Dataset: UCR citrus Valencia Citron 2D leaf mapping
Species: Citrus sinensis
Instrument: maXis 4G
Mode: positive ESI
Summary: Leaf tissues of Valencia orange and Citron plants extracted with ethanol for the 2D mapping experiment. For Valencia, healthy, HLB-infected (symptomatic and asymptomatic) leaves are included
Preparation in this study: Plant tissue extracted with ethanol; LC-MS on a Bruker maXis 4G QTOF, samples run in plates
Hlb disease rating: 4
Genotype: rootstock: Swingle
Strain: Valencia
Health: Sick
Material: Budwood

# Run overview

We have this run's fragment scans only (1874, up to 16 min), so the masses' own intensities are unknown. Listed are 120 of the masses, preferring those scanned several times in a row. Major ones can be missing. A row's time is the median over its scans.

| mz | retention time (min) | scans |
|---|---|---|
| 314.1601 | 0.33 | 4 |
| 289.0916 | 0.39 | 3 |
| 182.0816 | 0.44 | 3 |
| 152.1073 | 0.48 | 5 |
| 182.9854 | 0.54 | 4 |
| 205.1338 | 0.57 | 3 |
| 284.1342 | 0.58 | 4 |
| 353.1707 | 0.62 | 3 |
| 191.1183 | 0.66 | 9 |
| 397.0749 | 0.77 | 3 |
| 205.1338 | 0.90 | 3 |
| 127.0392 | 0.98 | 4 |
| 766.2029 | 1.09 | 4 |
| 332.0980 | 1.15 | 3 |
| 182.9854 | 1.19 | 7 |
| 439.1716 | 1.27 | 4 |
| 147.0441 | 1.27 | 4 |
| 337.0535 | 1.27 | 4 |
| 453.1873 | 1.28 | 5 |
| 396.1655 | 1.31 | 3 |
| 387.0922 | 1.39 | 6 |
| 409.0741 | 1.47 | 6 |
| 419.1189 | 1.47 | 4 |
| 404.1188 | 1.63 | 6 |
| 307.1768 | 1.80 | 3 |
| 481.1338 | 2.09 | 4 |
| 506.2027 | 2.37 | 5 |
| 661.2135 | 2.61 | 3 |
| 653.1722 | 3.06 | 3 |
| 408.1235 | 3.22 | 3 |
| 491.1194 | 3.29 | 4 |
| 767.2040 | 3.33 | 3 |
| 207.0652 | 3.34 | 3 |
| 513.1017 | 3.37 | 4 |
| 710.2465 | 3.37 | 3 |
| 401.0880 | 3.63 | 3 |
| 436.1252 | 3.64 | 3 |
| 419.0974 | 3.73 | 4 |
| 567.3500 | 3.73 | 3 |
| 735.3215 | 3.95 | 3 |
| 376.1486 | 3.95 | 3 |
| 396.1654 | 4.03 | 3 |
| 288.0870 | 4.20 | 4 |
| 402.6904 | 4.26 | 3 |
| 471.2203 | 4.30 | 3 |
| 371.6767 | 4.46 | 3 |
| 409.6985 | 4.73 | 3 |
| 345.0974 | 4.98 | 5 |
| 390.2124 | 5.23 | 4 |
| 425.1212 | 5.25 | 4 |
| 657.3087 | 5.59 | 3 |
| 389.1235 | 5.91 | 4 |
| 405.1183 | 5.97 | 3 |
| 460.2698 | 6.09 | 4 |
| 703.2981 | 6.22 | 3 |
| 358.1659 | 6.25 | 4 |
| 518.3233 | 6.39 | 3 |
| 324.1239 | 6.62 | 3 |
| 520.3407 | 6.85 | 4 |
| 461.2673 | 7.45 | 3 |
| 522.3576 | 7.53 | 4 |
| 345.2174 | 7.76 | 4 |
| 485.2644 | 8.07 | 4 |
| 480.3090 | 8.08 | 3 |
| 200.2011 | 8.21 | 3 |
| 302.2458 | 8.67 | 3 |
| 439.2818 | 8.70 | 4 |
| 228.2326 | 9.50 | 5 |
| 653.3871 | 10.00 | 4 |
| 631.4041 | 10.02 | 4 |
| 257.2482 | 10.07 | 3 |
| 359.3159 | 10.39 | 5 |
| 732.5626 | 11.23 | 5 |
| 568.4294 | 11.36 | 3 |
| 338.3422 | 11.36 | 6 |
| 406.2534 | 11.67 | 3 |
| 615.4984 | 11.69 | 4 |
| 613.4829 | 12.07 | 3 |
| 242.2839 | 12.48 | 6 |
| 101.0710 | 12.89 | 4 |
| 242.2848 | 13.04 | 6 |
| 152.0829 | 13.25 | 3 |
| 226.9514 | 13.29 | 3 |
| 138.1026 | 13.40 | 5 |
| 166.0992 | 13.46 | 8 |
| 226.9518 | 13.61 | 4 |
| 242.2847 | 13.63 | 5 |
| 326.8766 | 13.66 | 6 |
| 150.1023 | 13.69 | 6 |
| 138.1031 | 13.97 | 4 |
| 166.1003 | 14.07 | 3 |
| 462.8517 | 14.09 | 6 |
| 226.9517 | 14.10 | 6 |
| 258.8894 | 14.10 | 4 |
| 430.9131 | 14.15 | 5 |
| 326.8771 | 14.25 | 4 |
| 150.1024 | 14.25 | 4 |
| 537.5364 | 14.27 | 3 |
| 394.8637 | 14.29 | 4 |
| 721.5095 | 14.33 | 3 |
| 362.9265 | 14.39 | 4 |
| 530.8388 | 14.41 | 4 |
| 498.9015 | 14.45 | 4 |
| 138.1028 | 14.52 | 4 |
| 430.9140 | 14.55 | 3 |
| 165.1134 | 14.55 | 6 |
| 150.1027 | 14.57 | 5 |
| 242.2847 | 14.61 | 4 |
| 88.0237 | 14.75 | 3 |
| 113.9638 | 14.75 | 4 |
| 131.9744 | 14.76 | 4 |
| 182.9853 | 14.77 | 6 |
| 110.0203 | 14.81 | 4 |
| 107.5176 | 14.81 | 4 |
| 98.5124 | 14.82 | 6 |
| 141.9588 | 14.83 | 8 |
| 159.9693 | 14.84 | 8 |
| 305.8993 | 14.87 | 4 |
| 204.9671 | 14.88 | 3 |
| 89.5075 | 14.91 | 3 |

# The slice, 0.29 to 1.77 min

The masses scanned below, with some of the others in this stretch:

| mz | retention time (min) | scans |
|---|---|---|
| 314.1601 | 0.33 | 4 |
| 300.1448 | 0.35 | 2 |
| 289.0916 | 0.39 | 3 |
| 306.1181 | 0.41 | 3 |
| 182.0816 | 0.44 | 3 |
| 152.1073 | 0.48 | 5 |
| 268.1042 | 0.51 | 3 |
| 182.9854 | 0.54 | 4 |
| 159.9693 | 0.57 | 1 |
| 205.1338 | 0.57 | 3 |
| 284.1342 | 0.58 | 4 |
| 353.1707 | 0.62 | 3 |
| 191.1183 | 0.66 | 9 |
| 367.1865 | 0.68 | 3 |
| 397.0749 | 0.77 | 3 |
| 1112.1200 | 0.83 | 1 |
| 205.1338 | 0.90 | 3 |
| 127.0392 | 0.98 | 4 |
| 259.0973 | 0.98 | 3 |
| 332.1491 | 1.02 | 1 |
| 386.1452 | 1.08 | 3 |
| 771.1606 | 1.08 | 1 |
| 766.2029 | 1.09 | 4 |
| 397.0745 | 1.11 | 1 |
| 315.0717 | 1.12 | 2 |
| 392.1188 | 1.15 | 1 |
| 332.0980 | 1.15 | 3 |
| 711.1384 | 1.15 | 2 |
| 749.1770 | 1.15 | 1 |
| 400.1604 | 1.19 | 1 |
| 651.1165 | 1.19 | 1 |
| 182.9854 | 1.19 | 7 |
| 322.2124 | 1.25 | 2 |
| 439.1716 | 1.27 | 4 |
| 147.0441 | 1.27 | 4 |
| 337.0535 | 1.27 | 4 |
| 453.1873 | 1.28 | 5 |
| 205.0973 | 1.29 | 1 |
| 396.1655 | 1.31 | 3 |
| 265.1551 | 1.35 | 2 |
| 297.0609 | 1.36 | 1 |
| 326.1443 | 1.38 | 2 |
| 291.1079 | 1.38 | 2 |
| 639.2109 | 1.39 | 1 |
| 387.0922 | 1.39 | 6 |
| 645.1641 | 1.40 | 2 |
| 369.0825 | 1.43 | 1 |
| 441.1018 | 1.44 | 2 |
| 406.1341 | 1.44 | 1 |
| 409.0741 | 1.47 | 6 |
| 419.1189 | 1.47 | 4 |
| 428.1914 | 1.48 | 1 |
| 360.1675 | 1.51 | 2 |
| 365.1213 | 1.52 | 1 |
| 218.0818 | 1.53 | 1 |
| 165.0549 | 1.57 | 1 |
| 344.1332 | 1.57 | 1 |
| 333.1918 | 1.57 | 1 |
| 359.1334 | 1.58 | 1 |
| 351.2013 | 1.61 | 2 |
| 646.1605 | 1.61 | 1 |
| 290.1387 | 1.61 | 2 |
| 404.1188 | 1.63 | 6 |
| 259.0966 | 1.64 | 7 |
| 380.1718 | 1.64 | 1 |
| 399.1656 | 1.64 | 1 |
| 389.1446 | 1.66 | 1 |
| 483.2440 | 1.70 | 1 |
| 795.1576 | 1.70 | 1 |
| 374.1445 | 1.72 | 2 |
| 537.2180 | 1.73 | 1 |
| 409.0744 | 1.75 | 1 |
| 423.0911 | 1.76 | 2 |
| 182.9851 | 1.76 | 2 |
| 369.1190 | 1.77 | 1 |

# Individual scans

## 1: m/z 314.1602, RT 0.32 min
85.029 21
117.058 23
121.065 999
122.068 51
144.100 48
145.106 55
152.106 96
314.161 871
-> Ion formula C15H24NO6+; adduct and structure open. Confidence 0.99.
Peak formulas, by exact mass:
121.065: C8H9O+
314.161: precursor

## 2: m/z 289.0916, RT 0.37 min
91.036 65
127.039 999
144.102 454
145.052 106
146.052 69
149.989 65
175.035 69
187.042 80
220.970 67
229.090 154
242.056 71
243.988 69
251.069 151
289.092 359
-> Ion formula C12H17O8+; adduct and structure open. Confidence 0.90.
Peak formulas, by exact mass:
127.039: C6H7O3+
289.092: precursor

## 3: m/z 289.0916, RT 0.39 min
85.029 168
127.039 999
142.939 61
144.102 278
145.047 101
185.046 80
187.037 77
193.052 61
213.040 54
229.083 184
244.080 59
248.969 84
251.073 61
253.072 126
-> Ion formula C12H17O8+; adduct and structure open. Confidence 0.98.
Peak formulas, by exact mass:
85.029: C4H5O2+
127.039: C6H7O3+
213.040: C9H9O6+ loss of C3H8O2
253.072: C12H13O6+ loss of 2 H2O

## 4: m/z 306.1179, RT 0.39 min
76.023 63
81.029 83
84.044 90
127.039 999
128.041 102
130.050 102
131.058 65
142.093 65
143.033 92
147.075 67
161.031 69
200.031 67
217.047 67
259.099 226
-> Ion formula probably C12H20NO8+. Confidence 0.61.
Peak formulas, by exact mass:
127.039: C6H7O3+
143.033: C6H7O4+

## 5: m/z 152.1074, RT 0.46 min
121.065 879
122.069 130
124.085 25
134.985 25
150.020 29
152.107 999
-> Ion formula C9H14NO+; adduct and structure open. Confidence 1.00.
Peak formulas, by exact mass:
121.065: C8H9O+ loss of CH5N
152.107: precursor

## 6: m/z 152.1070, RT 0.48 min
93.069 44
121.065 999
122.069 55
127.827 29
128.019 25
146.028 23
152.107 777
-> Ion formula C9H14NO+; adduct and structure open. Confidence 1.00.
Peak formulas, by exact mass:
93.069: C7H9+ loss of C2H5NO
121.065: C8H9O+ loss of CH5N
152.107: precursor

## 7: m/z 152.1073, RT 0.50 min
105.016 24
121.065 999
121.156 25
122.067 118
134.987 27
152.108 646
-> Ion formula C9H14NO+; adduct and structure open. Confidence 0.99.
Peak formulas, by exact mass:
121.065: C8H9O+ loss of CH5N
152.108: precursor

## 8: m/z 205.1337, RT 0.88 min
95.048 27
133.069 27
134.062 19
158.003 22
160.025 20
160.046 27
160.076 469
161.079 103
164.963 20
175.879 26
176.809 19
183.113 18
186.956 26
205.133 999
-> Ion C12H17N2O+, likely [M+H]+ of C12H16N2O; structure open. Confidence 0.91. Class: Indoles and derivatives.
Peak formulas, by exact mass:
160.076: C10H10NO+ loss of C2H7N
205.133: precursor
Ranked candidates for C12H16N2O [M+H]+:
Bufotenine, CN(C)CCc1c[nH]c2ccc(O)cc12: 0.15
Psilocin, CN(C)CCc1c[nH]c2cccc(O)c12: 0.05
5-Methoxygramine, COc1ccc2[nH]cc(CN(C)C)c2c1: 0.03
not listed: 0.77

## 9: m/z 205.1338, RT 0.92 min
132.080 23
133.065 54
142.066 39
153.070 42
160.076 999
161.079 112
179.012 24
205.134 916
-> Ion C12H17N2O+, likely [M+H]+ of C12H16N2O; structure open. Confidence 0.97. Class: Indoles and derivatives.
Peak formulas, by exact mass:
133.065: C9H9O+ loss of C3H8N2
160.076: C10H10NO+ loss of C2H7N
205.134: precursor
Ranked candidates for C12H16N2O [M+H]+:
Bufotenine, CN(C)CCc1c[nH]c2ccc(O)cc12: 0.28
Psilocin, CN(C)CCc1c[nH]c2cccc(O)c12: 0.08
not listed: 0.64

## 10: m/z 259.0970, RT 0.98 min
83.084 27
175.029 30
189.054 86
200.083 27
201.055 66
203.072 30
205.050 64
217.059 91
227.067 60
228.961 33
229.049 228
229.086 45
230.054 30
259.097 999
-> Ion formula C15H15O4+; adduct and structure open. Confidence 0.98.
Peak formulas, by exact mass:
189.054: C11H9O3+ loss of C4H6O
200.083: C13H12O2+•
201.055: C12H9O3+ loss of C3H6O
205.050: C11H9O4+ loss of C4H6
229.049: C13H9O4+ loss of C2H6
229.086: C14H13O3+ loss of CH2O
259.097: precursor
Ranked candidates for C15H14O4 [M+H]+:
Ptaeroxylin, CC1=CCc2c(cc3oc(C)cc(=O)c3c2O)OC1: 0.14
not listed: 0.86

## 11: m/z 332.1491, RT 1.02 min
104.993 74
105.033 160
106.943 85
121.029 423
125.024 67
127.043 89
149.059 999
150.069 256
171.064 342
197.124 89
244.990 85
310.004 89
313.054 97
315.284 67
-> Ion formula C18H22NO5+; adduct and structure open. Confidence 0.92.
Peak formulas, by exact mass:
105.033: C7H5O+
121.029: C7H5O2+
125.024: C6H5O3+
149.059: C9H9O2+

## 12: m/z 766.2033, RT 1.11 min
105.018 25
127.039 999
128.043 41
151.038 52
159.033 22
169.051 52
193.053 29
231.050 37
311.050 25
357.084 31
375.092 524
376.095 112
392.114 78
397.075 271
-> Ion C30H40NO22+, likely [2M+NH4]+ of C15H18O11; structure open. Another ion of the same compound would help confirm this. Confidence 0.91.
Peak formulas, by exact mass:
127.039: C6H7O3+
151.038: C8H7O3+
375.092: C15H19O11+
392.114: C22H18NO6+
397.075: C17H17O11+

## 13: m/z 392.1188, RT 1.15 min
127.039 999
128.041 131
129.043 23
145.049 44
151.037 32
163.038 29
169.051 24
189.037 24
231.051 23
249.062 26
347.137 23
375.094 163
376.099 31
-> Elutes with scan 12, and together they fit one molecule, C15H18O11, as [2M+NH4]+ there and [M+NH4]+ here. That would make the ion C15H22NO11+.
Peak formulas, by exact mass:
127.039: C6H7O3+
145.049: C6H9O4+
375.094: C15H19O11+ loss of NH3
Ranked candidates for C15H18O11 [M+NH4]+:
O=C(O)CC(=O)OCC1OC(Oc2cc(O)cc(O)c2)C(O)C(O)C1O (in silico): 0.18
not listed: 0.82

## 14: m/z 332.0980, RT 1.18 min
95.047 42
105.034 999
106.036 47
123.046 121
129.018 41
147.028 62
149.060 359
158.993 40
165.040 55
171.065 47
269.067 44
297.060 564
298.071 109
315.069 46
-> Ion C13H18NO9+, likely [M+NH4]+ of C13H14O9; structure open. Confidence 0.96.
Peak formulas, by exact mass:
105.034: C7H5O+
129.018: C5H5O4+
147.028: C5H7O5+
149.060: C9H9O2+
158.993: C5H3O6+
165.040: C5H9O6+
171.065: C8H11O4+
297.060: C13H13O8+ loss of H2O + NH3
Ranked candidates for C13H14O9 [M+NH4]+:
2-benzoyloxy-3,4,5-trihydroxyhexanedioic acid, O=C(OC(C(=O)O)C(O)C(O)C(O)C(=O)O)c1ccccc1: 0.50
O=C(OC(C(O)C(=O)O)C(O)C(O)C(=O)O)c1ccccc1 (in silico): 0.04
not listed: 0.46

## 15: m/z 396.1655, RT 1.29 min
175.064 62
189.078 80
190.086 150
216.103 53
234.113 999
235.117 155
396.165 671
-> Ion C19H26NO8+, likely [M+H]+ of C19H25NO8; structure open. Confidence 0.90.
Peak formulas, by exact mass:
190.086: C11H12NO2+
234.113: C13H16NO3+
396.165: precursor
Ranked candidates for C19H25NO8 [M+H]+:
CC(O)Cc1cc(=O)c2cc(OC3OC(CO)C(O)C(O)C3O)ccc2n1C (in silico): 0.12
not listed: 0.88

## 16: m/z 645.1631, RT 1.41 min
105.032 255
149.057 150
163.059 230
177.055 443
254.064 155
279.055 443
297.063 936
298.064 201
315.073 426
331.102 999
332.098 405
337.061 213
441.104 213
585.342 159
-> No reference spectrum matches. No confident formula.

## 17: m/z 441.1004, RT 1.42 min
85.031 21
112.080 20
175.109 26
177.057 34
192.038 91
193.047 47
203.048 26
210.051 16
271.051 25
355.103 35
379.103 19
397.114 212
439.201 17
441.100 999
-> Ion formula probably C17H22NaO12+. This scan alone may not settle the call.

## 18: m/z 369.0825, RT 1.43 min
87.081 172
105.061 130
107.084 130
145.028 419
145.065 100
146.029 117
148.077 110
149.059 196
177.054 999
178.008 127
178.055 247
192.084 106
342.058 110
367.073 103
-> Ion formula C16H17O10+; adduct and structure open. Another ion of the same compound would help confirm this.

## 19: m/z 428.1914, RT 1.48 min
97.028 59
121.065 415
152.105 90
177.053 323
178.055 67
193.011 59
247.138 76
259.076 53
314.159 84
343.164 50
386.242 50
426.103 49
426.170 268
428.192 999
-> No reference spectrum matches. No confident formula. By mass alone: 121.065 C8H9O+.

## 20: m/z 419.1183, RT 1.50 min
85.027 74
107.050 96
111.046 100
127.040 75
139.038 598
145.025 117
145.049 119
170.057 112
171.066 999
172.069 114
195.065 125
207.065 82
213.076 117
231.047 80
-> Ion formula probably C17H23O12+. Confidence 0.83.
Peak formulas, by exact mass:
107.050: C7H7O+
127.040: C6H7O3+
139.038: C7H7O3+
145.049: C6H9O4+
170.057: C8H10O4+•
171.066: C8H11O4+
195.065: C10H11O4+
207.065: C11H11O4+
213.076: C10H13O5+

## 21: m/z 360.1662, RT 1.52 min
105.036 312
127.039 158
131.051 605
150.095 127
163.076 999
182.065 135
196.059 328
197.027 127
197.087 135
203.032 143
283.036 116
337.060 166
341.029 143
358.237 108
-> Tentatively COc1cc(C=CCOC2OC(CO)C(O)C(O)C2O)ccc1O or a related isomer (C16H22O8, [M+NH4]+). Some main peaks are unassigned, so the spectrum may be mixed.

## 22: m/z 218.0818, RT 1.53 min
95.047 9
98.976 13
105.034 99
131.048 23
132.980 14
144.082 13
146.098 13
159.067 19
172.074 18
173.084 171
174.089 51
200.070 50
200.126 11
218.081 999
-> [M+H]+ of C12H11NO3; best candidate, uncertain: 2-(1-methyl-4-oxoquinolin-2-yl)acetic acid, Cn1c(CC(=O)O)cc(=O)c2ccccc21. Confidence 0.54. Class: Quinolines and derivatives. This scan alone may not settle the call.
Peak formulas, by exact mass:
105.034: C7H5O+
159.067: C10H9NO+•
173.084: C11H11NO+•
200.070: C12H10NO2+ loss of H2O
218.081: precursor
Ranked candidates for C12H11NO3 [M+H]+:
2-(1-methyl-4-oxoquinolin-2-yl)acetic acid, Cn1c(CC(=O)O)cc(=O)c2ccccc21: 0.54
2-(1-methyl-2-oxoquinolin-4-yl)acetic acid, Cn1c(=O)cc(CC(=O)O)c2ccccc21: 0.05
not listed: 0.41

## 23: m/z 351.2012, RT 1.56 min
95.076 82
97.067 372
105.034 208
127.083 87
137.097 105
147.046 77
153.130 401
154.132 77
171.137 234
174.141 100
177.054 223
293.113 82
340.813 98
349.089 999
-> Ion formula probably C16H31O8+. This scan alone may not settle the call. Some main peaks are unassigned, so the spectrum may be mixed.

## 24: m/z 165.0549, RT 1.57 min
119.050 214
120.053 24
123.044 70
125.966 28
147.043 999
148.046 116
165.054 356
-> [M+H]+, C9H8O3, O=C(O)C=Cc1ccc(O)cc1, p-coumaric acid [level 2]. Belongs to Phenylpropanoids and polyketides > Cinnamic acids and derivatives.
Peak formulas, by exact mass:
119.050: C8H7O+ loss of CH2O2
123.044: C7H7O2+ loss of C2H2O
147.043: C9H7O2+ coumaroyl acylium
165.054: precursor

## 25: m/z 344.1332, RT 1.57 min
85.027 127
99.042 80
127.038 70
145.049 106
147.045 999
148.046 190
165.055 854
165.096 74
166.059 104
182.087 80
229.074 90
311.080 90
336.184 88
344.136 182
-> Ion formula probably C15H22NO8+. This scan alone may not settle the call. Confidence 0.83.
Peak formulas, by exact mass:
127.038: C6H7O3+
147.045: C9H7O2+
165.055: C9H9O3+
344.136: precursor

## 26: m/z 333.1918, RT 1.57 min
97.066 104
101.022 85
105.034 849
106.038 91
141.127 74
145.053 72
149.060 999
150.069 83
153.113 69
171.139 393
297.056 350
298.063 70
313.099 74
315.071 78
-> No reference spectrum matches. No confident formula. Losses from the precursor: C6H10O5 to 171.139. By mass alone: 153.113 C7H13N4+.

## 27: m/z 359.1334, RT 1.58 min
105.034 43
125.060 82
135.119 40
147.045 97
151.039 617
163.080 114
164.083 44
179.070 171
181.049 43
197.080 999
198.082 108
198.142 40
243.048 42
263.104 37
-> Tentatively COc1cc(C(=O)CCOC2OC(CO)C(O)C(O)C2O)ccc1O or a related isomer (C16H22O9, [M+H]+). Confidence 0.52.
Peak formulas, by exact mass:
105.034: C7H5O+
125.060: C7H9O2+
147.045: C9H7O2+
151.039: C8H7O3+
179.070: C10H11O3+
181.049: C9H9O4+
197.080: C10H13O4+
Ranked candidates for C16H22O9 [M+H]+:
COc1cc(C(=O)CCOC2OC(CO)C(O)C(O)C2O)ccc1O: 0.18
not listed: 0.82

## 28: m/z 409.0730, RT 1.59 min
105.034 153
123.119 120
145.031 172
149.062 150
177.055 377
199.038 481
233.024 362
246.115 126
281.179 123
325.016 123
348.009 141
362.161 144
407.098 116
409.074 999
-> Ion formula probably C16H18NaO11+. This scan alone may not settle the call.

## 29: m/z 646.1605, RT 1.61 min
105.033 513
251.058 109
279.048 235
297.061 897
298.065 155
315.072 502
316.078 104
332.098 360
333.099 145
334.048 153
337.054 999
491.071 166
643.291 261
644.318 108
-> Ion formula probably C26H32NO18+. Another ion of the same compound would help confirm this. Confidence 0.71.
Peak formulas, by exact mass:
105.033: C7H5O+
251.058: C15H9NO3+•
297.061: C13H13O8+
315.072: C13H15O9+
316.078: C13H16O9+•
332.098: C13H18NO9+
334.048: C19H10O6+•

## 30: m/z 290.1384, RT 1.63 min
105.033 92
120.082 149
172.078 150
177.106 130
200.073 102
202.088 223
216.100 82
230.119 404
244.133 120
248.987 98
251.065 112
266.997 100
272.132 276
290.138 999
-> Ion formula C16H20NO4+; adduct and structure open.

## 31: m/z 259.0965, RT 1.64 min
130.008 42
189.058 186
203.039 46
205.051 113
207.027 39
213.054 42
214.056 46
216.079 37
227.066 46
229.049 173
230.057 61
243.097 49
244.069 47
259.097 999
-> Ion formula C15H15O4+; adduct and structure open.

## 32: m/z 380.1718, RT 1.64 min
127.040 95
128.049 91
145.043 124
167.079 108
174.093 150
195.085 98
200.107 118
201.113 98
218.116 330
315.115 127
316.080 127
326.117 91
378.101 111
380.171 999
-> Ion formula probably C19H26NO7+. This scan alone may not settle the call.

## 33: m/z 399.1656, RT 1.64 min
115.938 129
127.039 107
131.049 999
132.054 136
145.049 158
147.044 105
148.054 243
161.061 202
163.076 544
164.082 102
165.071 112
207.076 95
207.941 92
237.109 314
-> Ion formula probably C19H27O9+. Confidence 0.58.
Peak formulas, by exact mass:
127.039: C6H7O3+
131.049: C9H7O+
145.049: C6H9O4+
147.044: C9H7O2+
163.076: C10H11O2+

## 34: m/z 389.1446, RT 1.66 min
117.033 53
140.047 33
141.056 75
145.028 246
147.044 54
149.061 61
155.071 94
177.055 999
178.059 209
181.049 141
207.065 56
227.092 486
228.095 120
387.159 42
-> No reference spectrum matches. No confident formula. Losses from the precursor: C6H10O5 to 227.092. By mass alone: 155.071 C8H11O3+.

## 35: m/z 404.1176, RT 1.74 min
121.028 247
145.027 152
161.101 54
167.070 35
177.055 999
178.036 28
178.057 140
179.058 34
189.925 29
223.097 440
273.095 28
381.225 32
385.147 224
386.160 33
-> Tentatively O-Feruloylgalactaric acid, COc1cc(C=CC(=O)OC(C(=O)O)C(O)C(O)C(O)C(=O)O)ccc1O or a related isomer (C16H18O11, [M+NH4]+). Another ion of the same compound would help confirm this. Confidence 0.69.
Peak formulas, by exact mass:
121.028: C7H5O2+
177.055: C10H9O3+
223.097: C12H15O4+

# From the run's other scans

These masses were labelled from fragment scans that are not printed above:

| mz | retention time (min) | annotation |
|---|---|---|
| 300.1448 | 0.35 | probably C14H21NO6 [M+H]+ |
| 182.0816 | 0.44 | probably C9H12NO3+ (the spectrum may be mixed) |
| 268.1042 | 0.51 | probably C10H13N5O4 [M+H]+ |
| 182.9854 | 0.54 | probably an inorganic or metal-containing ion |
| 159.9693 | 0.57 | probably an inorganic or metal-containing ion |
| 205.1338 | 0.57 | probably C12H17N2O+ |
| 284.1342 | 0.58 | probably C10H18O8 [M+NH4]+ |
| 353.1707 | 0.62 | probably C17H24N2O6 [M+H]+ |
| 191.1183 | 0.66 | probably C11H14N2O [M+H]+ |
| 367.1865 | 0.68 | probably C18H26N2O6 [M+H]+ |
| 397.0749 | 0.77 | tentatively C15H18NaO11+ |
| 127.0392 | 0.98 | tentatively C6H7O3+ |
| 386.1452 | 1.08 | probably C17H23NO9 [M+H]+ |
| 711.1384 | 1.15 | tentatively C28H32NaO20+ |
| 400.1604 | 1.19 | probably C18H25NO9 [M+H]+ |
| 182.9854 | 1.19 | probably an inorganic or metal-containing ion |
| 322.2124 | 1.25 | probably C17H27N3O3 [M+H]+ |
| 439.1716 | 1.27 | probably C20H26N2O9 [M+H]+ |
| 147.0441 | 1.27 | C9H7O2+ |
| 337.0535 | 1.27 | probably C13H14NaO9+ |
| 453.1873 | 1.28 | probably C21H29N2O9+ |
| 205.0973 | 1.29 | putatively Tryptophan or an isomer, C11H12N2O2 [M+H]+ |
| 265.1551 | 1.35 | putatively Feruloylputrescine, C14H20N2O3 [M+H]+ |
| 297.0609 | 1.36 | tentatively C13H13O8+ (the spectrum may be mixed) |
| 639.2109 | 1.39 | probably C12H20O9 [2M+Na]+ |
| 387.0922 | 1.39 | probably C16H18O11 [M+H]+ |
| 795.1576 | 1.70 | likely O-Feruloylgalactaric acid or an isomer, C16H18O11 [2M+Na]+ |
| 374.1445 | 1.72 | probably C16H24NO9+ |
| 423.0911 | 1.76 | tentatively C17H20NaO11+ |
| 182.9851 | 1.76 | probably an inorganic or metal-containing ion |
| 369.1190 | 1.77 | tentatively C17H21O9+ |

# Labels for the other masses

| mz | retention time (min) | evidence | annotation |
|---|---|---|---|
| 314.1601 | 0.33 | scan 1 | C15H24NO6+ |
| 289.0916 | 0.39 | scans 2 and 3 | C12H17O8+ |
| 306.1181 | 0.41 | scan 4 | tentatively C12H20NO8+ |
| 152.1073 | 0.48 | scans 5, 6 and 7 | C9H14NO+ |
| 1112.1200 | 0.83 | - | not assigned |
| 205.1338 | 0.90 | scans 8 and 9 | probably C12H16N2O [M+H]+ |
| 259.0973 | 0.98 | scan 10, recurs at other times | C15H15O4+ (perhaps background, or a peak's tail) |
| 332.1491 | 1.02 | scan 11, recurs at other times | C18H22NO5+ (perhaps background, or a peak's tail) |
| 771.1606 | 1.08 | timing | probably [2M+Na]+ of the molecule that gives 392.1188 (C15H18O11) |
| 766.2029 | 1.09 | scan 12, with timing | probably [2M+NH4]+ of the molecule that gives 392.1188 (C15H18O11) |
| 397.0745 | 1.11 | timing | probably [M+Na]+ of the molecule that gives 392.1188 (C15H18O11) |
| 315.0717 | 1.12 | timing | probably [M+H]+ of the molecule that gives 332.0980 (C13H14O9) |
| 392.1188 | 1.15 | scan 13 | probably C15H18O11 [M+NH4]+ |
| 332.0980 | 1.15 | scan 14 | probably C13H14O9 [M+NH4]+ |
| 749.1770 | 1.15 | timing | probably [2M+H]+ of the molecule that gives 392.1188 (C15H18O11) |
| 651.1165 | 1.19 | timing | probably [2M+Na]+ of the molecule that gives 332.0980 (C13H14O9) |
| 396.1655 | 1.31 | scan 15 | probably C19H25NO8 [M+H]+ |
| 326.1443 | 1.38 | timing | probably [M+NH4]+ of the molecule that gives 639.2109 (C12H20O9) |
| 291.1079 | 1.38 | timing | probably [M+H-H2O]+ of the molecule that gives 639.2109 (C12H20O9) |
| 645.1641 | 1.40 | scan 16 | not assigned |
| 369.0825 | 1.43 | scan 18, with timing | probably [M+H-H2O]+ of the molecule that gives 387.0922 (C16H18O11) |
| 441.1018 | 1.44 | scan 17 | tentatively C17H22NaO12+ |
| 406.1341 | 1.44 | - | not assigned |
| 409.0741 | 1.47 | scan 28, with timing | probably [M+Na]+ of the molecule that gives 387.0922 (C16H18O11) |
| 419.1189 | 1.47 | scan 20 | tentatively C17H23O12+ |
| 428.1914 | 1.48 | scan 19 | not assigned |
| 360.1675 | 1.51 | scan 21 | tentatively COc1cc(C=CCOC2OC(CO)C(O)C(O)C2O)ccc1O or an isomer, C16H22O8 [M+NH4]+ (the spectrum may be mixed) |
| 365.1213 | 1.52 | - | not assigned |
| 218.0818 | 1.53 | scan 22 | tentatively 2-(1-methyl-4-oxoquinolin-2-yl)acetic acid, C12H11NO3 [M+H]+ |
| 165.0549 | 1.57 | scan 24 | putatively p-coumaric acid, C9H8O3 [M+H]+ |
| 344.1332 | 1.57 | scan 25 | tentatively C15H22NO8+ |
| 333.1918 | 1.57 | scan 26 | not assigned |
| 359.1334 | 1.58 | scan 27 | tentatively COc1cc(C(=O)CCOC2OC(CO)C(O)C(O)C2O)ccc1O or an isomer, C16H22O9 [M+H]+ |
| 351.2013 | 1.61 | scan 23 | tentatively C16H31O8+ (the spectrum may be mixed) |
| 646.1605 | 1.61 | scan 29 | tentatively C26H32NO18+ |
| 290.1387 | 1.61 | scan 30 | probably C16H20NO4+ |
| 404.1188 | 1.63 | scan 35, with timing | probably [M+NH4]+ of the molecule that gives 795.1576 (likely O-Feruloylgalactaric acid or an isomer) |
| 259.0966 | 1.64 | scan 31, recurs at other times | probably C15H15O4+ (perhaps background, or a peak's tail) |
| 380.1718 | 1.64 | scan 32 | tentatively C19H26NO7+ |
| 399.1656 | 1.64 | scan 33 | tentatively C19H27O9+ |
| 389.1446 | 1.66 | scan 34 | not assigned |
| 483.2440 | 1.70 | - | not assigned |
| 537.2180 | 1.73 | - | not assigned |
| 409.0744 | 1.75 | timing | probably [M+Na]+ of the molecule that gives 795.1576 (likely O-Feruloylgalactaric acid or an isomer) |

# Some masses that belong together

- At 1.15 min, 5 masses probably come from one molecule, C15H18O11: 392.1188 [M+NH4]+, 397.0745 [M+Na]+, 749.1770 [2M+H]+, 771.1606 [2M+Na]+ and 766.2029 [2M+NH4]+.
- At 1.15 min, 3 masses probably come from one molecule, C13H14O9: 332.0980 [M+NH4]+, 315.0717 [M+H]+ and 651.1165 [2M+Na]+.
- At 1.39 min, 3 masses probably come from one molecule, C12H20O9: 639.2109 [2M+Na]+, 326.1443 [M+NH4]+ and 291.1079 [M+H-H2O]+.
- At 1.39 min, 3 masses probably come from one molecule, C16H18O11: 387.0922 [M+H]+, 409.0741 [M+Na]+ and 369.0825 [M+H-H2O]+.
- At 1.70 min, 3 masses probably come from one molecule, likely O-Feruloylgalactaric acid or an isomer (C16H18O11): 795.1576 [2M+Na]+, 409.0744 [M+Na]+ and 404.1188 [M+NH4]+.